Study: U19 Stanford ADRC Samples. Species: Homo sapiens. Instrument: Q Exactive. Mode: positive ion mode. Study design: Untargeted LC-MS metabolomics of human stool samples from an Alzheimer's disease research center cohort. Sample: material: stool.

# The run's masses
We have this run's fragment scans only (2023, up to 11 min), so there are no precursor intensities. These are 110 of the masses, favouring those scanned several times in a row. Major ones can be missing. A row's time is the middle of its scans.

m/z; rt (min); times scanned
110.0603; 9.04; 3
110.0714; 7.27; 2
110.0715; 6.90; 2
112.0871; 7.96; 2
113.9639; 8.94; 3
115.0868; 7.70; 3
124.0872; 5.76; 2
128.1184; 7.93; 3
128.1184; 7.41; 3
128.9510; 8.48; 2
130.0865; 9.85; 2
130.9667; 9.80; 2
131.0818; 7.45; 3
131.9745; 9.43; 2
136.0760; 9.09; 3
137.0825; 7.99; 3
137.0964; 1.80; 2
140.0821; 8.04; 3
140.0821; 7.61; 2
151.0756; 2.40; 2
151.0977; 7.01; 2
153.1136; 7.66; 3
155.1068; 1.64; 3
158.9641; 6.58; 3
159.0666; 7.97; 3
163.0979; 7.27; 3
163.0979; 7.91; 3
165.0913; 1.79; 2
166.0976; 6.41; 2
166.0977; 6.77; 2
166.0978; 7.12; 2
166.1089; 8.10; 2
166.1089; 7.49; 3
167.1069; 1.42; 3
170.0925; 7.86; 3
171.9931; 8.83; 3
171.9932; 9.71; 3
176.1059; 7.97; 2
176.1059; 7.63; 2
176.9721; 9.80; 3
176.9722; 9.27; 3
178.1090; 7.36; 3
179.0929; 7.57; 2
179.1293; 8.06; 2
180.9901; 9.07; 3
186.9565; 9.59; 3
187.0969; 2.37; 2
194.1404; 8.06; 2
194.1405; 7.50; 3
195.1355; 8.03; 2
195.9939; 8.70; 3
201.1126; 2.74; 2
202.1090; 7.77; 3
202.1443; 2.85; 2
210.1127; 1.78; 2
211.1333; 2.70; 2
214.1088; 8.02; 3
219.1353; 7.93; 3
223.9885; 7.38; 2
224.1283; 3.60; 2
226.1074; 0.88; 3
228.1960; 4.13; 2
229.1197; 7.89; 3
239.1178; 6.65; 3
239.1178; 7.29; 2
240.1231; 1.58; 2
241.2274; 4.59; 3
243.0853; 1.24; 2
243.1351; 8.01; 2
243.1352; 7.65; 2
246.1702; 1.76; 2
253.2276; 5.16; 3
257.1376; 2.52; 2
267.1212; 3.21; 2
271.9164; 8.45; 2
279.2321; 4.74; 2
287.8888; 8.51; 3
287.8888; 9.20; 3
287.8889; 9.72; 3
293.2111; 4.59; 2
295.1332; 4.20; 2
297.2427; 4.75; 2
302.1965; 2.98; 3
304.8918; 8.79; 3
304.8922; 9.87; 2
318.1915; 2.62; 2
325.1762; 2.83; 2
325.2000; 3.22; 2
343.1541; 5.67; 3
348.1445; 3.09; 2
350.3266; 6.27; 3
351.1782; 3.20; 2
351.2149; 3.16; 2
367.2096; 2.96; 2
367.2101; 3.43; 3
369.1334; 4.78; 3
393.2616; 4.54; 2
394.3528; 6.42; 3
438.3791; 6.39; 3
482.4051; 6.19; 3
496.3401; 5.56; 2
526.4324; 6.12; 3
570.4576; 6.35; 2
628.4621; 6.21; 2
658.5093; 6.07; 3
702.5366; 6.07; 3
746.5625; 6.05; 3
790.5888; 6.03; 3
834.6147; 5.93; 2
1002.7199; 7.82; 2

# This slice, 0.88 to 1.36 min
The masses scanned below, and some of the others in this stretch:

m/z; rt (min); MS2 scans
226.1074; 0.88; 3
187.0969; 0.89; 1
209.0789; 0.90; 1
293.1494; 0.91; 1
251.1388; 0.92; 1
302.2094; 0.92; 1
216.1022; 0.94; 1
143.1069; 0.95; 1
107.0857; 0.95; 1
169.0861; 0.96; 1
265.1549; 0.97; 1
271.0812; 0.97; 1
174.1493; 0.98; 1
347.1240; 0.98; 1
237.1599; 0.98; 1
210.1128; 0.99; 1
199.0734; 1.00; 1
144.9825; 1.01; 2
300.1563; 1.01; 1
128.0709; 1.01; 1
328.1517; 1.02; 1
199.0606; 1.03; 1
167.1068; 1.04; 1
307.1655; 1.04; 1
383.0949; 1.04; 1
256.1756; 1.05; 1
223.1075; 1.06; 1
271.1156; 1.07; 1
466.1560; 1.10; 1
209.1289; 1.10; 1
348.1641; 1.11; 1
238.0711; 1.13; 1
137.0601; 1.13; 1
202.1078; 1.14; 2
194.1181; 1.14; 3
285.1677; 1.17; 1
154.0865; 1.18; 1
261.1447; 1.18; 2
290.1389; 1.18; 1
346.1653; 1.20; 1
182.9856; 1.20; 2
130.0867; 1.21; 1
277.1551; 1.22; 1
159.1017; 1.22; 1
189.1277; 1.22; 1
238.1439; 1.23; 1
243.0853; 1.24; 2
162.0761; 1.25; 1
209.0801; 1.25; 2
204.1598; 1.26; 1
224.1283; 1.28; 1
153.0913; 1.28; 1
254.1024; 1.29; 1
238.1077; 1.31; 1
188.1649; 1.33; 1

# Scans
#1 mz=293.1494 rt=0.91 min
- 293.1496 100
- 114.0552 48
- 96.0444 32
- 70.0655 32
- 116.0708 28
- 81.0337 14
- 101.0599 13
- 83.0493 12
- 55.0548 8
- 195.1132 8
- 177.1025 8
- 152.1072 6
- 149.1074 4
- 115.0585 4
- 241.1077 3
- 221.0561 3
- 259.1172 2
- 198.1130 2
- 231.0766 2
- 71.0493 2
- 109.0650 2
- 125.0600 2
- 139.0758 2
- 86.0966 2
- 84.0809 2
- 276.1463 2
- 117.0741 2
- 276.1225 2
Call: Peaks explained: 114.0552 C5H8NO2+, 96.0444 C5H6NO+. Formula C15H20N2O4 ([M+H]+), rings plus double bonds: 7. No structure assigned.

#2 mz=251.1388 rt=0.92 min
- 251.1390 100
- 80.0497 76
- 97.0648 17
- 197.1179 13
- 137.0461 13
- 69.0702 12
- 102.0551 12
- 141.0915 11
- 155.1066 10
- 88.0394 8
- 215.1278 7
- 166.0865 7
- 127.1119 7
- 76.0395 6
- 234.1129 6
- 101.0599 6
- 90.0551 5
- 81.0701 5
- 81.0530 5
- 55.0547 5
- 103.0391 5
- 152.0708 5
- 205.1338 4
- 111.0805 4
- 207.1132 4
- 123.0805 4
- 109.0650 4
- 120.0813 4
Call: Ion formula probably C13H19N2O3+. Confidence 0.65.

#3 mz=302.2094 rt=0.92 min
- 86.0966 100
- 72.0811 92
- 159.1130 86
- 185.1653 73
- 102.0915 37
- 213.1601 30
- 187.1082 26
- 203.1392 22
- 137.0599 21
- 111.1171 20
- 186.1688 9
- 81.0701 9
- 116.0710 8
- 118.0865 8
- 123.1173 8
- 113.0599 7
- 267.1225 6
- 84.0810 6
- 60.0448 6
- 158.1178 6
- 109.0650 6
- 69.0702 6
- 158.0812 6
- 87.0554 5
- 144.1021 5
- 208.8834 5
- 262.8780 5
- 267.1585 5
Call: Ion C14H28N3O4+, likely [M+H]+ of C14H27N3O4; structure open. Confidence 0.92.

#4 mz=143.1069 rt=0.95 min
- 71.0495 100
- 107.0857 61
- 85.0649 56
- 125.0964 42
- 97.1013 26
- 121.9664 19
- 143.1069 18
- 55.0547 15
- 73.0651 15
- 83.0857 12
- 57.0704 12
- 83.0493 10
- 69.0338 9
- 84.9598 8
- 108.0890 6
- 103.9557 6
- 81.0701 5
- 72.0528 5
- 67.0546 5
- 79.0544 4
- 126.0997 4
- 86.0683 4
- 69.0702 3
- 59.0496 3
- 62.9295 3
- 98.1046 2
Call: Composition C8H15O2+; not identified further. Confidence 1.00.

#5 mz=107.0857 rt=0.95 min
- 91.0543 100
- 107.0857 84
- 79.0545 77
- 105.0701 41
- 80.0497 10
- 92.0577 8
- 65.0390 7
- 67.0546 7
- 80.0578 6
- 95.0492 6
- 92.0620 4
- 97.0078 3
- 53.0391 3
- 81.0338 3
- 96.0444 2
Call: Assigned ions: 91.0543 C7H7+, 79.0545 C6H7+. Composition C8H11+; not identified further. Confidence 1.00.
Possible structures for C8H12O [M+H-H2O]+ (probability): 2,5-dimethylcyclohexa-2,4-dien-1-ol, CC1=CC=C(C)C(O)C1 (0.07); 1,5-dimethylcyclohexa-2,4-dien-1-ol, CC1=CC=CC(C)(O)C1 (0.06); 1,4-dimethylcyclohexa-2,4-dien-1-ol, CC1=CCC(C)(O)C=C1 (0.05); not listed (0.82)

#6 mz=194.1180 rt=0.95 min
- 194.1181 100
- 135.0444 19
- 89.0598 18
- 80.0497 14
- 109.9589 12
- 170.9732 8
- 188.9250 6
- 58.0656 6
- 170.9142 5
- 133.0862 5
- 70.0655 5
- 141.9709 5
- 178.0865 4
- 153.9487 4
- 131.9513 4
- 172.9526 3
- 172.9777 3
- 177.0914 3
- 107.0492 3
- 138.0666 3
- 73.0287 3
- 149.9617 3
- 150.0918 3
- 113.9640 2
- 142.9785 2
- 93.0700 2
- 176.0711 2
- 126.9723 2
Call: Ion C11H16NO2+, likely [M+H]+ of C11H15NO2; structure open. Confidence 0.83.

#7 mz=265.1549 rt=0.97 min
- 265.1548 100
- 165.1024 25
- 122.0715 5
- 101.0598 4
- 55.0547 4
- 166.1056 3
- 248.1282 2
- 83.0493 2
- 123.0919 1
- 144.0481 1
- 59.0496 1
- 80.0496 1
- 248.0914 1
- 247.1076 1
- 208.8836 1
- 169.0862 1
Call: Peaks explained: 165.1024 C9H13N2O+, 101.0598 C5H9O2+. Composition C14H21N2O3+; not identified further. Confidence 0.99.

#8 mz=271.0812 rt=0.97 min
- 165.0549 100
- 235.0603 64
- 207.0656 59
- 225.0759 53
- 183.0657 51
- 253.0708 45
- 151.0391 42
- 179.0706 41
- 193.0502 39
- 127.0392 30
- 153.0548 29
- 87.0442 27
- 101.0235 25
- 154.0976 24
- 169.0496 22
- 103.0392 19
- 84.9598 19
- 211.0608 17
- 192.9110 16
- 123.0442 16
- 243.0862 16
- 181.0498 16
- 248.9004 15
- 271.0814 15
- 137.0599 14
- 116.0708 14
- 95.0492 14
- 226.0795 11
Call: Ion C12H15O7+, likely [M+H]+ of C12H14O7; structure open. Confidence 0.88.

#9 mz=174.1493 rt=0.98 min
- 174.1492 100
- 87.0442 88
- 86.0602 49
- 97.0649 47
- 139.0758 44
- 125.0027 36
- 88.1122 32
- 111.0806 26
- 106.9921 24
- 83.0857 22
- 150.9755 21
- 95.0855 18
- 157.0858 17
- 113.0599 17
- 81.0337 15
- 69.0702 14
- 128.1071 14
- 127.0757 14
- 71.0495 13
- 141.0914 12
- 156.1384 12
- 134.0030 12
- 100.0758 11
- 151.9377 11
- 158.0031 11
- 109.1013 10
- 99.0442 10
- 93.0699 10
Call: Ion C9H20NO2+, likely [M+H]+ of C9H19NO2; structure open. Confidence 0.96.
Possible structures for C9H19NO2 [M+H]+ (probability): 4-(pentylamino)butanoic acid, CCCCCNCCCC(=O)O (0.12); not listed (0.88)

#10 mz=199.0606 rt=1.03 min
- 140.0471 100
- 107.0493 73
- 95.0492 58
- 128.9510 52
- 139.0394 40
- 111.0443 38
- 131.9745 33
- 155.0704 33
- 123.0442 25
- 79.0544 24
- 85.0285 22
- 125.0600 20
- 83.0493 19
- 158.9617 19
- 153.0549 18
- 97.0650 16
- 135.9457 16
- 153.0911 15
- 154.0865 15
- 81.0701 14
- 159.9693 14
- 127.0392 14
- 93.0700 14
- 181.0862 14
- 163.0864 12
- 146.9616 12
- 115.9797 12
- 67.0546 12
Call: Composition C9H11O5+; not identified further. Confidence 1.00.

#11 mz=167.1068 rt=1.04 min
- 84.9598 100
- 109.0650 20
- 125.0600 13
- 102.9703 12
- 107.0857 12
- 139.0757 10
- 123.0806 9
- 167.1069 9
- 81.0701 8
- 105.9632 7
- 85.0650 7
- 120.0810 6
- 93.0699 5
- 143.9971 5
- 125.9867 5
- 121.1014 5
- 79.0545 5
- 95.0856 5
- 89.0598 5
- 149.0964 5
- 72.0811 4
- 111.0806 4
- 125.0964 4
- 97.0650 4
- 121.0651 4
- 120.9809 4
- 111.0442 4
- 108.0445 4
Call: Ion C10H15O2+, likely [M+H]+ of C10H14O2; structure open. Much of the strong signal is not assigned to this ion.

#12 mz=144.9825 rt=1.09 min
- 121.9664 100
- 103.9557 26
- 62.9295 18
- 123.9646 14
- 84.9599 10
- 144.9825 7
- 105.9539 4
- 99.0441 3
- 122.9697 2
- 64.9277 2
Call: Likely inorganic or metal-containing ion. Confidence 0.80.

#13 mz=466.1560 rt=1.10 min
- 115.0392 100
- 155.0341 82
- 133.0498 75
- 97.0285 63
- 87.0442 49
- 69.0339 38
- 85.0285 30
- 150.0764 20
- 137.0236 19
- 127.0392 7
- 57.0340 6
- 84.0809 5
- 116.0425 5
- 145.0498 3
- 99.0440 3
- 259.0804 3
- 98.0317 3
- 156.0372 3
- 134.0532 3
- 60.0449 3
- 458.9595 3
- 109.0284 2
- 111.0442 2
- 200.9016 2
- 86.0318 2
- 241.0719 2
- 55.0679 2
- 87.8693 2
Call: Composition C18H28NO13+; not identified further. Confidence 1.00.

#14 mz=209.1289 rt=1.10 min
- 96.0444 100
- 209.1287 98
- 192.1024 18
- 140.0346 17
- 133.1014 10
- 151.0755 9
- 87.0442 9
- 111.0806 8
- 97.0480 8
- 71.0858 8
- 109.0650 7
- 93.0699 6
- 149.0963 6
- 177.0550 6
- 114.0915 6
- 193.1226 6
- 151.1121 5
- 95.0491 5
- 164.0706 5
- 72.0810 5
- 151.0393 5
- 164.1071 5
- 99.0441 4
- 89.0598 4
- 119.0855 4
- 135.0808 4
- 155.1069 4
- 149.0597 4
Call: Fragments: 192.1024 C11H14NO2+, 133.1014 C10H13+, 96.0444 C5H6NO+. Ion formula probably C11H17N2O2+. Confidence 0.79.

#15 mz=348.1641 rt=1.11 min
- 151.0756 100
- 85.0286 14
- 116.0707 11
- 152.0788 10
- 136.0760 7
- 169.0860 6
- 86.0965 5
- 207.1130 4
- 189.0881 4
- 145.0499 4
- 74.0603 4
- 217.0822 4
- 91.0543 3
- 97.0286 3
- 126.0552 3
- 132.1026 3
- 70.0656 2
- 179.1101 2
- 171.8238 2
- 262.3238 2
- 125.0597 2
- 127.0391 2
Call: Composition C15H26NO8+; not identified further. Confidence 1.00.

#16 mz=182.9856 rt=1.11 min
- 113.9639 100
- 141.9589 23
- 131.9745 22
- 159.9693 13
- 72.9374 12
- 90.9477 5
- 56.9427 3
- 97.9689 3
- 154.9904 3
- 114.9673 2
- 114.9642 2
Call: Likely inorganic or metal-containing ion. Confidence 0.80.

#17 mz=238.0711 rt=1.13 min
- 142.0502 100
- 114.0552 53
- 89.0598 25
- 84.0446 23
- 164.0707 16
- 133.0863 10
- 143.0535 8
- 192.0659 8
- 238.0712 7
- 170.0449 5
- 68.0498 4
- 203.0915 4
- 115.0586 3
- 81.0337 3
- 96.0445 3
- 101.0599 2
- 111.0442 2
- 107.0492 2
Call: Peaks explained: 192.0659 C10H10NO3+, 170.0449 C7H8NO4+, 164.0707 C9H10NO2+, 142.0502 C6H8NO3+, 114.0552 C5H8NO2+, 84.0446 C4H6NO+. [M+H]+ of C11H11NO5; best candidate, uncertain: O=C(CN1C(=O)CCC1C(=O)O)c1ccco1. Confidence 0.69.
Possible structures for C11H11NO5 [M+H]+ (probability): O=C(CN1C(=O)CCC1C(=O)O)c1ccco1 (0.69); not listed (0.31)

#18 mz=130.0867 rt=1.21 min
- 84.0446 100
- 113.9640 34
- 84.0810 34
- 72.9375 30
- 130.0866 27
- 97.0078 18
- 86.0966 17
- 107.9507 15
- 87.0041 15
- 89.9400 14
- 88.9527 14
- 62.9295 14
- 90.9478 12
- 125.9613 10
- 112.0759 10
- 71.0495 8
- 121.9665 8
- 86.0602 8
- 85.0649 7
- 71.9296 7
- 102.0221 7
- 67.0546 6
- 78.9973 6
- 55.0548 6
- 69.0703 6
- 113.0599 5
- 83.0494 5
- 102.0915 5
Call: Assigned ions: 112.0759 C6H10NO+, 86.0966 C5H12N+, 86.0602 C4H8NO+, 84.0810 C5H10N+, 84.0446 C4H6NO+, 71.0495 C4H7O+. Ion C6H12NO2+, likely [M+H]+ of C6H11NO2; structure open.

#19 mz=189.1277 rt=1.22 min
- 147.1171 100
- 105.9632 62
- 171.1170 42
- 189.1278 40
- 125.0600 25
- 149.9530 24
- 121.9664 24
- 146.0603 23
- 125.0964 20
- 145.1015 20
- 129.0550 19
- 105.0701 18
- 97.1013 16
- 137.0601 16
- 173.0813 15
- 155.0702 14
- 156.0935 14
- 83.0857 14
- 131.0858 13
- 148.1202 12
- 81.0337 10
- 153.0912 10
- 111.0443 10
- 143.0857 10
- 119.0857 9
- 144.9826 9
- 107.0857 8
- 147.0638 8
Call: Ion formula probably C13H17O+. A better scan would help confirm this. Confidence 0.88.

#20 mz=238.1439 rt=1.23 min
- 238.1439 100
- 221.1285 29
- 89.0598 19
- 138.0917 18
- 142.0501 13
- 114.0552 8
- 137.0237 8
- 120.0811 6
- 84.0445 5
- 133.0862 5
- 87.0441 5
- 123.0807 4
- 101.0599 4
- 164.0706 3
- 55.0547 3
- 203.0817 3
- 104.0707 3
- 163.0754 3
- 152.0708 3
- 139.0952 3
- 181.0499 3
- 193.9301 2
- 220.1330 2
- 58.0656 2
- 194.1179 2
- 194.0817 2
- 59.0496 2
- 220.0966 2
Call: Composition C13H20NO3+; not identified further. This ion alone may not settle the call. Confidence 0.91.

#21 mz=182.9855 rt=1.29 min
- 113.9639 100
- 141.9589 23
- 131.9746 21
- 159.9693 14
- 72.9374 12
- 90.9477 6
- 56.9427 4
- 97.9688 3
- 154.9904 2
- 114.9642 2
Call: Likely inorganic or metal-containing ion. Confidence 0.80.

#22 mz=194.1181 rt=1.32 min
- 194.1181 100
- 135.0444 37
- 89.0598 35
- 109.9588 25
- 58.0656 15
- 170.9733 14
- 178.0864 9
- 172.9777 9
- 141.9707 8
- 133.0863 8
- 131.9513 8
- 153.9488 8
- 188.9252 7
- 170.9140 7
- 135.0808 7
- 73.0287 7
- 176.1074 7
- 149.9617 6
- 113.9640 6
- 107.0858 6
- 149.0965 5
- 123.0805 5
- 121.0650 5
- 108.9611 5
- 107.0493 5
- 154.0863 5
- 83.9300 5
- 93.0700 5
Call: Ion formula probably C11H16NO2+. Confidence 0.52.
Possible structures (probability): (4-carboxyphenyl)methyl-trimethylazanium, C[N+](C)(C)Cc1ccc(C(=O)O)cc1 as [M]+ (0.23); 1,3-Benzodioxolylbutanamine, CCC(N)Cc1ccc2c(c1)OCO2 as [M+H]+ (0.08); not listed (0.69)

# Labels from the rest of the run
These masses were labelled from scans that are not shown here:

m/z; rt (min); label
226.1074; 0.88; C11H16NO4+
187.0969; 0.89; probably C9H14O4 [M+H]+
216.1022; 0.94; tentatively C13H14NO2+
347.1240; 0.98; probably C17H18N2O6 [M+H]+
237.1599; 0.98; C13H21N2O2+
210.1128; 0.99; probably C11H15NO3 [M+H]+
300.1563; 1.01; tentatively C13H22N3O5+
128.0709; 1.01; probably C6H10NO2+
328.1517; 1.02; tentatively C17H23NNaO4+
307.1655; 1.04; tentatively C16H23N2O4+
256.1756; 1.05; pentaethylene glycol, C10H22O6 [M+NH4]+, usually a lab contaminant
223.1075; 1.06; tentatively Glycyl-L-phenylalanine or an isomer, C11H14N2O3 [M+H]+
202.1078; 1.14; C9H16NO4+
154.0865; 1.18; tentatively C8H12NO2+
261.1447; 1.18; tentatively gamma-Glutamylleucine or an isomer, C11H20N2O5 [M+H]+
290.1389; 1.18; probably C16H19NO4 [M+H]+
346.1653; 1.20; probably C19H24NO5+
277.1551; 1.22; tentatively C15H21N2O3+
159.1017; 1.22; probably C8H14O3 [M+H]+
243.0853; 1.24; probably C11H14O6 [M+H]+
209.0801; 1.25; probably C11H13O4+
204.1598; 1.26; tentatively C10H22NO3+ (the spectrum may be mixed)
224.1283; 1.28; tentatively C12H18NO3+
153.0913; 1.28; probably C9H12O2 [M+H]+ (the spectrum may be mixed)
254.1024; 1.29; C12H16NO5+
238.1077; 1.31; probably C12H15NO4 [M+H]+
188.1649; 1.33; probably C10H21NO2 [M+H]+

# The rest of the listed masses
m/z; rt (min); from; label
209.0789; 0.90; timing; probably [M+Na]+ of the molecule that gives 187.0969 (C9H14O4)
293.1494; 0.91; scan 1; probably C15H20N2O4 [M+H]+
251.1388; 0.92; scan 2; tentatively C13H19N2O3+
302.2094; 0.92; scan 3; probably C14H27N3O4 [M+H]+
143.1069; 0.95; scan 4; C8H15O2+
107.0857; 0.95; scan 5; C8H11+
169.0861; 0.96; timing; probably [M+H-H2O]+ of the molecule that gives 187.0969 (C9H14O4)
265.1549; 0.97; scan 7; C14H21N2O3+
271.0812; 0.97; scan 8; probably C12H14O7 [M+H]+
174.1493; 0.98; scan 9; probably C9H19NO2 [M+H]+
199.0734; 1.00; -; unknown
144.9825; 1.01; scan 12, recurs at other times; probably an inorganic or metal-containing ion (perhaps background, or a peak's tail)
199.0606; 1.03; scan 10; C9H11O5+
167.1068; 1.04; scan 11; probably C10H14O2 [M+H]+ (the spectrum may be mixed)
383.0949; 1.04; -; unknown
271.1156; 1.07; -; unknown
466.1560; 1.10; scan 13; C18H28NO13+
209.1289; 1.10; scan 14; tentatively C11H17N2O2+
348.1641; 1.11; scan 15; C15H26NO8+
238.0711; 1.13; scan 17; tentatively O=C(CN1C(=O)CCC1C(=O)O)c1ccco1, C11H11NO5 [M+H]+
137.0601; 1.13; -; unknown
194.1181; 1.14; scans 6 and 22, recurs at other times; probably C11H15NO2 [M+H]+ (perhaps background, or a peak's tail)
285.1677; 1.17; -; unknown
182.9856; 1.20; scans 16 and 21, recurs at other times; probably an inorganic or metal-containing ion (perhaps background, or a peak's tail)
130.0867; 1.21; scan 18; probably C6H11NO2 [M+H]+
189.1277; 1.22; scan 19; tentatively C13H17O+
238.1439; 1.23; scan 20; probably C13H20NO3+
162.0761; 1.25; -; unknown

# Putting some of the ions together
- At 0.89 min, 3 masses probably come from one molecule, C9H14O4: 187.0969 [M+H]+, 209.0789 [M+Na]+ and 169.0861 [M+H-H2O]+.